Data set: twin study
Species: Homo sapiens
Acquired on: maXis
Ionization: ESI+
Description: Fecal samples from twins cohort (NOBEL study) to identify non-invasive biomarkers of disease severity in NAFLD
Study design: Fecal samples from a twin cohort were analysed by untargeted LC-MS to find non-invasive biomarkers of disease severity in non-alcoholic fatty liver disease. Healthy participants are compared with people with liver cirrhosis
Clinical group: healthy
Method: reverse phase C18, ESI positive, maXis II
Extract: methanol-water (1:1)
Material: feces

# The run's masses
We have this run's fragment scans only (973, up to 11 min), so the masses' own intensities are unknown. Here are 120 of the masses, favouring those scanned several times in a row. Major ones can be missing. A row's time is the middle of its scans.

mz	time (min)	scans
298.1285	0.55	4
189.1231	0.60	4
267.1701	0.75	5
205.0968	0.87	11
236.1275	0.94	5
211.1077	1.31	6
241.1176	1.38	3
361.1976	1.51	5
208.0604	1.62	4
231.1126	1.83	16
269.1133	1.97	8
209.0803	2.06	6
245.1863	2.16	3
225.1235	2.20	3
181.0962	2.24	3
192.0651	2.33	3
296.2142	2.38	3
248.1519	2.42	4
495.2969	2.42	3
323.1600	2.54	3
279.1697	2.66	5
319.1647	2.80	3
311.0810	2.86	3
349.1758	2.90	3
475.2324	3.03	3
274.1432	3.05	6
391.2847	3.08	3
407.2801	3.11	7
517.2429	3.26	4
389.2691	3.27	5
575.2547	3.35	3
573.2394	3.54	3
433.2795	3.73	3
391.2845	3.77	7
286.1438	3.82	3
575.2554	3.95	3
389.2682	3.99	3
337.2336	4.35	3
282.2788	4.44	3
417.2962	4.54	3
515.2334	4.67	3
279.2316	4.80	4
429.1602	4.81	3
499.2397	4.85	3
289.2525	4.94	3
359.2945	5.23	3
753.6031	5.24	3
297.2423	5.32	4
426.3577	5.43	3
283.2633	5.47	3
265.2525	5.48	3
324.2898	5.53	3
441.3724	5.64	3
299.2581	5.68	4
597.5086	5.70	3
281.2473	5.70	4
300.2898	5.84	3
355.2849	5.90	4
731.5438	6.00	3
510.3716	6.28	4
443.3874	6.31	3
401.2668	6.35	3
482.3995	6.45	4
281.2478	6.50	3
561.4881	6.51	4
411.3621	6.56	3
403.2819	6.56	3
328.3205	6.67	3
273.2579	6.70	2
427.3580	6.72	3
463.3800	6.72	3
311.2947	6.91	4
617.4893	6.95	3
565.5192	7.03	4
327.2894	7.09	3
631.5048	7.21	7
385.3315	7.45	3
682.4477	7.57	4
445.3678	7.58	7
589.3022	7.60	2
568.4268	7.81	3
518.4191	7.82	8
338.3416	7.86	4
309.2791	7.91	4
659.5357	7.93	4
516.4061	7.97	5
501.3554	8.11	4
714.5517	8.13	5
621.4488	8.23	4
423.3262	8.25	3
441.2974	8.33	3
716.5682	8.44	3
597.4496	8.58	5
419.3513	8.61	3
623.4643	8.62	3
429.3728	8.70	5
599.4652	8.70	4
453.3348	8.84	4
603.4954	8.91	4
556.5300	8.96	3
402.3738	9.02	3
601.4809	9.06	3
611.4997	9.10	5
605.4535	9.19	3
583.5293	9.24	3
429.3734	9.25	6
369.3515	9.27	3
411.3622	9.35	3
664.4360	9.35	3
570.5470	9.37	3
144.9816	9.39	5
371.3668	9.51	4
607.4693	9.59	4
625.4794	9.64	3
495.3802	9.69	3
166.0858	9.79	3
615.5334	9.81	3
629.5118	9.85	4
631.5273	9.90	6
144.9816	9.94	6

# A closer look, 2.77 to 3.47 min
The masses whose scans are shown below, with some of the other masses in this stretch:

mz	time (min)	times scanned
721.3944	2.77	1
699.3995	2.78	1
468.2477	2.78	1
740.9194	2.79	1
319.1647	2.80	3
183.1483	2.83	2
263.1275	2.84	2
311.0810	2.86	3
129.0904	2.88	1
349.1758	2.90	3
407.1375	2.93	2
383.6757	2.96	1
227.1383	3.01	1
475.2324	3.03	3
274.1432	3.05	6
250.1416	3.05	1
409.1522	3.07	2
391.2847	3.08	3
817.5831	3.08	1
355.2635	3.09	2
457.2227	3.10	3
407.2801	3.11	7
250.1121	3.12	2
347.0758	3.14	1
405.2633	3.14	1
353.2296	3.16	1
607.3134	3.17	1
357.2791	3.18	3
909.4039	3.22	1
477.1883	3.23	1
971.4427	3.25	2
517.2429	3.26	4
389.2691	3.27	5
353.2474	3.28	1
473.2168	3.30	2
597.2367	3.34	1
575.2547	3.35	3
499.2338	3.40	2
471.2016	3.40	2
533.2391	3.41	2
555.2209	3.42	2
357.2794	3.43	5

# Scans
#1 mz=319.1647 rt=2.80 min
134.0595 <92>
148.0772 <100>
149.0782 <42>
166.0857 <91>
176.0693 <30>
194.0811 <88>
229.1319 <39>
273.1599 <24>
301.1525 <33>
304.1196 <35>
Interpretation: Likely formula C17H22N2O4 ([M+H]+, ion C17H23N2O4+).
Peak assignments:
- 134.0595: C8H8NO+
- 166.0857: C9H12NO2+
- 176.0693: C10H10NO2+
- 194.0811: C10H12NO3+
- 229.1319: C14H17N2O+
- 301.1525: C17H21N2O3+

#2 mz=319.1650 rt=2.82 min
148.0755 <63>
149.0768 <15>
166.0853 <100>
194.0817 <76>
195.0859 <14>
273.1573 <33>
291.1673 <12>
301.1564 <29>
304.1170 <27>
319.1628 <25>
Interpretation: Best ion formula, uncertain: C17H23N2O4+. A better scan would help confirm this.

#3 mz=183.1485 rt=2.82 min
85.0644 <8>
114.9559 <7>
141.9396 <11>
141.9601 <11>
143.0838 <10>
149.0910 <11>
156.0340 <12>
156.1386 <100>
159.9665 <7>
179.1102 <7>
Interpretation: The ion is C10H19N2O+. A better scan would help confirm this.

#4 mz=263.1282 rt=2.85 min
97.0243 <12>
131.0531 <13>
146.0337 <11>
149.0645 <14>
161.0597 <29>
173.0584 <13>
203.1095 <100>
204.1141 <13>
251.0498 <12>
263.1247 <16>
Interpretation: The ion is C15H19O4+. A better scan would help confirm this. Some main peaks are unassigned, so the spectrum may be mixed.

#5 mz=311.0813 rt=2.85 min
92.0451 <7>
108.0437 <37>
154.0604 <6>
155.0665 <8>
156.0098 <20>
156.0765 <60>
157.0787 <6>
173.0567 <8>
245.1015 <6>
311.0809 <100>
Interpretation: [M+H]+ of C12H14N4O4S, probably Sulfadimethoxine, COc1cc(NS(=O)(=O)c2ccc(N)cc2)nc(OC)n1. Likely class: Benzene and substituted derivatives.
Chance of each structure for C12H14N4O4S [M+H]+:
- Sulfadimethoxine, COc1cc(NS(=O)(=O)c2ccc(N)cc2)nc(OC)n1, p=0.77
- sulphamoprine, COc1cc(OC)nc(NS(=O)(=O)c2ccc(N)cc2)n1, p=0.09
- Sulfadoxine, COc1ncnc(NS(=O)(=O)c2ccc(N)cc2)c1OC, p=0.05
- something else, p=0.09
Peak assignments:
- 108.0437: C6H6NO+
- 154.0604: C6H8N3O2+
- 156.0098: C6H6NO2S+
- 156.0765: C6H10N3O2+
- 173.0567: C9H7N3O+•
- 245.1015: C12H13N4O2+
- 311.0809: precursor

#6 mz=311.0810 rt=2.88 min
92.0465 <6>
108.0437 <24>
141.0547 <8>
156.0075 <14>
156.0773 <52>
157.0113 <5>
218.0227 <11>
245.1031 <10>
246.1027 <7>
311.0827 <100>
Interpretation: Formula C12H14N4O4S, ion [M+H]+. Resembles Sulfadoxine (COc1ncnc(NS(=O)(=O)c2ccc(N)cc2)c1OC) but not peak for peak; possibly an isomer. The isomer Sulfadimethoxine (COc1cc(NS(=O)(=O)c2ccc(N)cc2)nc(OC)n1) fits about as well. (Benzenoids > Benzene and substituted derivatives).
Peak assignments:
- 108.0437: C6H6NO+
- 141.0547: C7H9O3+
- 218.0227: C6H8N3O4S+
- 245.1031: C12H13N4O2+
- 311.0827: precursor

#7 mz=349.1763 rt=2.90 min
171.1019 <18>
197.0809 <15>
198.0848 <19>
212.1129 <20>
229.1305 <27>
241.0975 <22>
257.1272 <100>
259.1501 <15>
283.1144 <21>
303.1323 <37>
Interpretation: Best ion formula, uncertain: C18H25N2O5+. A better scan would help confirm this.

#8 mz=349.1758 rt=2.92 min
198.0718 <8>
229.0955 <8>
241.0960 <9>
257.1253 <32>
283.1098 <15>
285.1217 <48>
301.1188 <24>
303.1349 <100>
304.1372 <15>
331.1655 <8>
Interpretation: Best ion formula, uncertain: C18H25N2O5+. A better scan would help confirm this.

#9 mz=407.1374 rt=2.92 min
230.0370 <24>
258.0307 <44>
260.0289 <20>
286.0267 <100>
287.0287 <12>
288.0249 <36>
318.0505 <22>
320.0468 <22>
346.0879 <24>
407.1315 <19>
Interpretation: Best ion formula, uncertain: C20H24ClN2O5+. Some main peaks are unassigned, so the spectrum may be mixed.

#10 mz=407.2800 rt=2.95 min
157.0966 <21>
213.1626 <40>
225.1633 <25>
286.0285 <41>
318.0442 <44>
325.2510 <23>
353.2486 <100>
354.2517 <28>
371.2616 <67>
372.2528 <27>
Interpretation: Best ion formula, uncertain: C24H39O5+. Some main peaks are unassigned, so the spectrum may be mixed.

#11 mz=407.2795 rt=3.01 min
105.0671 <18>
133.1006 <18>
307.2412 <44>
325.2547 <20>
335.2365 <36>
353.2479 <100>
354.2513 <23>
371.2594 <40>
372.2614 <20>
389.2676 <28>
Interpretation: Likely formula C24H38O5 ([M+H]+, ion C24H39O5+).

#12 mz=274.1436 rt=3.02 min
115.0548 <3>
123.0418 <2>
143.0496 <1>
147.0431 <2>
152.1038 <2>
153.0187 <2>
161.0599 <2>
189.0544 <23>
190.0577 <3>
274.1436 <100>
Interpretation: The ion is C16H20NO3+. A better scan would help confirm this.
Peak assignments:
- 147.0431: C9H7O2+
- 161.0599: C10H9O2+
- 189.0544: C11H9O3+
- 274.1436: precursor

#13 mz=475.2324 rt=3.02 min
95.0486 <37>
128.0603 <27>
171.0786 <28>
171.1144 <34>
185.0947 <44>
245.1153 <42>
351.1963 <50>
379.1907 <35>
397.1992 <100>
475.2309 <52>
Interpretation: The ion is C26H35O8+.
Peak assignments:
- 95.0486: C6H7O+
- 185.0947: C13H13O+
- 245.1153: C15H17O3+
- 397.1992: C24H29O5+
- 475.2309: precursor

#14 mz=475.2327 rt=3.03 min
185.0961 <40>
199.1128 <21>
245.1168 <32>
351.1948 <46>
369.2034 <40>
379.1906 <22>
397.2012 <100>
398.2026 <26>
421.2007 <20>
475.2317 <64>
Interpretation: The ion is C26H35O8+.
Chance of each structure for C26H34O8 [M+H]+:
- Terretonin D, C=C1CC2C3(C)CCC(=O)C(C)(C)C3C(=O)C(O)C2(C)C2C(=O)OC(C)(C(=O)OC)C(=O)C12C, p=0.07
- Terreustoxin E, C=C1CC2C3(C)CCC(=O)C(C)(C)C3C(=O)C(O)C2(C)C2(C(=O)OC)C(=O)C(C)OC(=O)C12C, p=0.05
- something else, p=0.88
Peak assignments:
- 185.0961: C13H13O+
- 245.1168: C15H17O3+
- 351.1948: C23H27O3+
- 369.2034: C23H29O4+
- 475.2317: precursor

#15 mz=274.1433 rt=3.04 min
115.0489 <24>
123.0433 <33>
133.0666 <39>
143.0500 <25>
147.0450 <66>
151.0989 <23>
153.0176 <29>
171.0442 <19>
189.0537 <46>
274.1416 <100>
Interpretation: The ion is C16H20NO3+. A better scan would help confirm this.

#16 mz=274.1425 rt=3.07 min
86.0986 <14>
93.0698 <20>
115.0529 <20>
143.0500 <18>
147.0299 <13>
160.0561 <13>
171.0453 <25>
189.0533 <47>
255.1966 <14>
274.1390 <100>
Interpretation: By mass alone: 93.0698 C7H9+.

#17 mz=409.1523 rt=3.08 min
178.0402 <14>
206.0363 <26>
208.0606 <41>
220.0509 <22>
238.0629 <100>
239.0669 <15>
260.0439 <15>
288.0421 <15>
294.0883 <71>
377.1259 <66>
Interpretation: [M+H]+ of C20H25ClN2O5, probably amlodipine, CCOC(=O)C1=C(COCCN)NC(C)=C(C(=O)OC)C1c1ccccc1Cl.
Chance of each structure for C20H25ClN2O5 [M+H]+:
- amlodipine, CCOC(=O)C1=C(COCCN)NC(C)=C(C(=O)OC)C1c1ccccc1Cl, p=0.90
- something else, p=0.10
Peak assignments:
- 178.0402: C10H9ClN+
- 206.0363: C11H9ClNO+
- 220.0509: C12H11ClNO+
- 260.0439: C11H13ClO5+•
- 294.0883: C15H17ClNO3+
- 377.1259: C19H22ClN2O4+

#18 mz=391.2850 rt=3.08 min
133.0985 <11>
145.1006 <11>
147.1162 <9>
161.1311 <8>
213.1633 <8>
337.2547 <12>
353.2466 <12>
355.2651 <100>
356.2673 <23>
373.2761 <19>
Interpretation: The ion is C24H39O4+. A better scan would help confirm this.

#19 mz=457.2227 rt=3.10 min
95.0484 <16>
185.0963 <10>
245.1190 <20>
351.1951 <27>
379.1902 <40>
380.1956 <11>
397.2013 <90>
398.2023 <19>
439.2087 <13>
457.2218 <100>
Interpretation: Best ion formula, uncertain: C26H33O7+. A better scan would help confirm this.

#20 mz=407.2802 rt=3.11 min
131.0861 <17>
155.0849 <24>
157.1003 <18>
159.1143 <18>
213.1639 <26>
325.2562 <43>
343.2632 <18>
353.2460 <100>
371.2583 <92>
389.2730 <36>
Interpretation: Likely formula C24H38O5 ([M+H]+, ion C24H39O5+).

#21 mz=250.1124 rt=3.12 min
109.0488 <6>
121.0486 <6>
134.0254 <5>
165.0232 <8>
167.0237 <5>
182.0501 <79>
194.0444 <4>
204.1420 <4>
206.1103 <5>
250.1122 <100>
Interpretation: The ion is C11H16N5S+. A better scan would help confirm this.

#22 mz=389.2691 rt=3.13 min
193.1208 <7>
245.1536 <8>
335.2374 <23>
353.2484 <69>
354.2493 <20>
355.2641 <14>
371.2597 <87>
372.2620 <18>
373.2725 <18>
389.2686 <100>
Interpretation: The ion is C24H37O4+. A better scan would help confirm this.

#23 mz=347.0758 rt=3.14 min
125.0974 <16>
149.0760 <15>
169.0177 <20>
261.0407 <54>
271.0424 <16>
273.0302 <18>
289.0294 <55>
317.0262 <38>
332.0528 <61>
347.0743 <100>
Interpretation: Likely formula C17H14O8 ([M+H]+, ion C17H15O8+).

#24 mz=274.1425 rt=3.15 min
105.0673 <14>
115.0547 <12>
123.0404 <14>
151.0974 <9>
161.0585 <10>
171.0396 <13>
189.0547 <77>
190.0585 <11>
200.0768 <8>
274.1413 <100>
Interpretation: Best ion formula, uncertain: C16H20NO3+. A better scan would help confirm this.
Peak assignments:
- 161.0585: C10H9O2+
- 189.0547: C11H9O3+
- 274.1413: precursor

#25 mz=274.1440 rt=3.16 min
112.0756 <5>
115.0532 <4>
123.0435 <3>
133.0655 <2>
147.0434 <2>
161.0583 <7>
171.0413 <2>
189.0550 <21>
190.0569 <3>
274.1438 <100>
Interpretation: The ion is C16H20NO3+. A better scan would help confirm this.

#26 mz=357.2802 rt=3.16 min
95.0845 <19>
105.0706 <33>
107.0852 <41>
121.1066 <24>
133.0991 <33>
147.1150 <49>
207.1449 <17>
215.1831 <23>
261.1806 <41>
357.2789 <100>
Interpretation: By mass alone: 107.0852 C8H11+, 95.0845 C7H11+.

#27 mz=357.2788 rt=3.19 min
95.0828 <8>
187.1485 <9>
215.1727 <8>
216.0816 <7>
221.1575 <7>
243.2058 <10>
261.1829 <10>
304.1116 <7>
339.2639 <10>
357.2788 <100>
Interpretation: Best ion formula, uncertain: C24H37O2+.

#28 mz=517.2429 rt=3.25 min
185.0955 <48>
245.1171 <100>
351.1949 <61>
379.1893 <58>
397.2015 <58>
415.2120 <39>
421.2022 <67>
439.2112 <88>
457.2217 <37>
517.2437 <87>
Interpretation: Likely formula C28H36O9 ([M+H]+, ion C28H37O9+).

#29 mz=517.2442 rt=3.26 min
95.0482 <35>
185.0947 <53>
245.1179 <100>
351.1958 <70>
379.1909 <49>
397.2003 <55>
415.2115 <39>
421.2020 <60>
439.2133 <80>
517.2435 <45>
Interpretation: The ion is C28H37O9+. A better scan would help confirm this.

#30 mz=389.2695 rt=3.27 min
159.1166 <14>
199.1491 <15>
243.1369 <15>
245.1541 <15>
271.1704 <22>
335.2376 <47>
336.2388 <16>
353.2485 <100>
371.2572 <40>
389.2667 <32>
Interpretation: The ion is C24H37O4+. A better scan would help confirm this.

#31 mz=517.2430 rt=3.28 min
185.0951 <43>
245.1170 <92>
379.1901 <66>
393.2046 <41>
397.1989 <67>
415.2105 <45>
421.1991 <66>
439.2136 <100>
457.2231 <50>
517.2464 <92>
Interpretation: No confident match or formula.

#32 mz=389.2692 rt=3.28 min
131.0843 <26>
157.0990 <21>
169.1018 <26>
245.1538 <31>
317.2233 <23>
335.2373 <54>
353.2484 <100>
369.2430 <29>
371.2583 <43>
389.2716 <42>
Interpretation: The ion is C24H37O4+.

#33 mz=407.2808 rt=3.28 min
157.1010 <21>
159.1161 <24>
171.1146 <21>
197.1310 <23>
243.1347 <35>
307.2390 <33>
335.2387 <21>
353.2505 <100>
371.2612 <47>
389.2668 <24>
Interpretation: The ion is C24H39O5+. A better scan would help confirm this.

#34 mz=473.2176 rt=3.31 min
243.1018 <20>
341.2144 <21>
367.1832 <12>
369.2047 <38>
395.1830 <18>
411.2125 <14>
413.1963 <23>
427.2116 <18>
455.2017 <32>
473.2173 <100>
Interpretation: Best ion formula, uncertain: C26H33O8+.

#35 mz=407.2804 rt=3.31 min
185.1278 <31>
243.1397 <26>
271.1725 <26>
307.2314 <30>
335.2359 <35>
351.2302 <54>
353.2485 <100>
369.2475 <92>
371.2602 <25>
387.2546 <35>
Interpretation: Best ion formula, uncertain: C24H39O5+. A better scan would help confirm this. Some main peaks are unassigned, so the spectrum may be mixed.

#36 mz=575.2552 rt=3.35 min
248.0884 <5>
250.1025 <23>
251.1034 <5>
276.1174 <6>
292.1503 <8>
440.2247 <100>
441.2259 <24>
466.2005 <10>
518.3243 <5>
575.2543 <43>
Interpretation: Tentative: para-Hydroxyatorvastatin (C33H35FN2O6, [M+H]+), n1(CCC(O)CC(O)CC(=O)O)c(-c2ccc(F)cc2)c(-c2ccccc2)c(C(=O)Nc2ccc(O)cc2)c1C(C)C, or a close isomer. The isomer ortho-Hydroxyatorvastatin (CC(C)c1c(C(=O)Nc2ccccc2O)c(-c2ccccc2)c(-c2ccc(F)cc2)n1CCC(O)CC(O)CC(=O)O) fits about as well.
Peak assignments:
- 276.1174: C19H15FN+
- 440.2247: C29H29FN2O+•
- 575.2543: precursor

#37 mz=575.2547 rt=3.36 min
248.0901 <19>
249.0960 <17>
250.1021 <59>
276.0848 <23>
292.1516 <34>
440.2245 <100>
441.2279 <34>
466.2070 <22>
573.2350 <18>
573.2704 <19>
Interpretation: Tentatively CC(C)c1c(C(=O)Nc2cccc(O)c2)c(-c2ccccc2)c(-c2ccc(F)cc2)n1CCC(O)CC(O)CC(=O)O or a related isomer (C33H35FN2O6, [M+H]+). Likely class: Pyrroles.
Peak assignments:
- 248.0901: C13H14NO4+
- 250.1021: C17H13FN+
- 276.0848: C14H14NO5+
- 440.2245: C29H29FN2O+•
- 466.2070: C26H30N2O6+•

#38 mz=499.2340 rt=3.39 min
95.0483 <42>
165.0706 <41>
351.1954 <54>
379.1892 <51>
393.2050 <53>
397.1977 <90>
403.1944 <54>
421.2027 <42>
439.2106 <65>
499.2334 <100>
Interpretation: Mass differences fit C2H4O2 to 439.2106. By mass alone: 95.0483 C6H7O+.

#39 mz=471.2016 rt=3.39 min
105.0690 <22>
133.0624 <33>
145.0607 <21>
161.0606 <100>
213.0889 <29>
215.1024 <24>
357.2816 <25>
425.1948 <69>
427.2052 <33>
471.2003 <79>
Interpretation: The ion is C26H31O8+.

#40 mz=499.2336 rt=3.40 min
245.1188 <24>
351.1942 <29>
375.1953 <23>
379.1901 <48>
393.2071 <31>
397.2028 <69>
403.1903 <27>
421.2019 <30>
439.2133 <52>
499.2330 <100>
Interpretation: Candidate ion formulas, none certain: C23H40NaO8S+, score 0.10.

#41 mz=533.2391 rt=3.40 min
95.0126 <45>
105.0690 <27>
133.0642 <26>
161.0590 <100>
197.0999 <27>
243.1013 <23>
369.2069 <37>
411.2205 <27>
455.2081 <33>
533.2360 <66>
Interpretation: By mass alone: 105.0690 C8H9+, 95.0126 C5H3O2+.

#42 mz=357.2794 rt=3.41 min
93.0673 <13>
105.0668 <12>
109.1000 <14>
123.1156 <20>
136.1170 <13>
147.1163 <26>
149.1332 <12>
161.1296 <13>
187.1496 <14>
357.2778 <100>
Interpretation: Best ion formula, uncertain: C24H37O2+.

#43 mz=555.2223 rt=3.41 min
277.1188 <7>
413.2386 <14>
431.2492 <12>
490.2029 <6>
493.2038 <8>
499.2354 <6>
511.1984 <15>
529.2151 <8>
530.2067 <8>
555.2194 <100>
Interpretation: Not annotated.

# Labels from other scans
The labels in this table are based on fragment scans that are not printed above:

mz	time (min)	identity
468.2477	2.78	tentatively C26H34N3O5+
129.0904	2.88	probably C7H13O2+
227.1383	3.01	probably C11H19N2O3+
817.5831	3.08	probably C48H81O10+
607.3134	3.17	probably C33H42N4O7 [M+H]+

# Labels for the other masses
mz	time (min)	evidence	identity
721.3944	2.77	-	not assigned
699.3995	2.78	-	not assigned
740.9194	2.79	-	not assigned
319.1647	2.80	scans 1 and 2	probably C17H22N2O4 [M+H]+
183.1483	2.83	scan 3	probably C10H19N2O+
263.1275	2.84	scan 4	probably C15H19O4+ (the spectrum may be mixed)
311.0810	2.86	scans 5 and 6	likely Sulfadimethoxine, C12H14N4O4S [M+H]+, often an added standard
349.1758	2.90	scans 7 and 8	tentatively C18H25N2O5+
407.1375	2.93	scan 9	tentatively C20H24ClN2O5+ (the spectrum may be mixed)
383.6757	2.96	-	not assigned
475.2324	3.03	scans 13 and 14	C26H35O8+
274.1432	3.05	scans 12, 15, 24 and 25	probably C16H20NO3+
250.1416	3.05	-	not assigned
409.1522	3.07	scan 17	likely amlodipine, C20H25ClN2O5 [M+H]+
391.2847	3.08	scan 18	probably C24H39O4+
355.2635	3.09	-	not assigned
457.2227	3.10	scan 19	tentatively C26H33O7+
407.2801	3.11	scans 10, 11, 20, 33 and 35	probably C24H38O5 [M+H]+
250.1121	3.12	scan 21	probably C11H16N5S+
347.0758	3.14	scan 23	probably C17H14O8 [M+H]+
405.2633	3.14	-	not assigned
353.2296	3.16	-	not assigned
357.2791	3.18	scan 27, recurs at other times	tentatively C24H37O2+ (perhaps background, or a peak's tail)
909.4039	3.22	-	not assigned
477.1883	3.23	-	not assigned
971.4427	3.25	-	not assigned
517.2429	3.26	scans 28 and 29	probably C28H36O9 [M+H]+
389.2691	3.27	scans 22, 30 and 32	probably C24H37O4+
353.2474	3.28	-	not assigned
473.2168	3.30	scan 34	tentatively C26H33O8+
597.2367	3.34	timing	probably [M+Na]+ of the molecule that gives 575.2547 (tentatively para-Hydroxyatorvastatin or an isomer)
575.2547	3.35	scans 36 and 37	tentatively para-Hydroxyatorvastatin or an isomer, C33H35FN2O6 [M+H]+
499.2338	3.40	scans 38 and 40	not assigned
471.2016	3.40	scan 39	probably C26H31O8+
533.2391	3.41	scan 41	not assigned
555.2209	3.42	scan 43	not assigned
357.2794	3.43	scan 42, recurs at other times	tentatively C24H37O2+ (perhaps background, or a peak's tail)

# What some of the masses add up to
- At 3.35 min, 2 masses probably come from one molecule, tentatively para-Hydroxyatorvastatin or an isomer (C33H35FN2O6): 575.2547 [M+H]+ and 597.2367 [M+Na]+.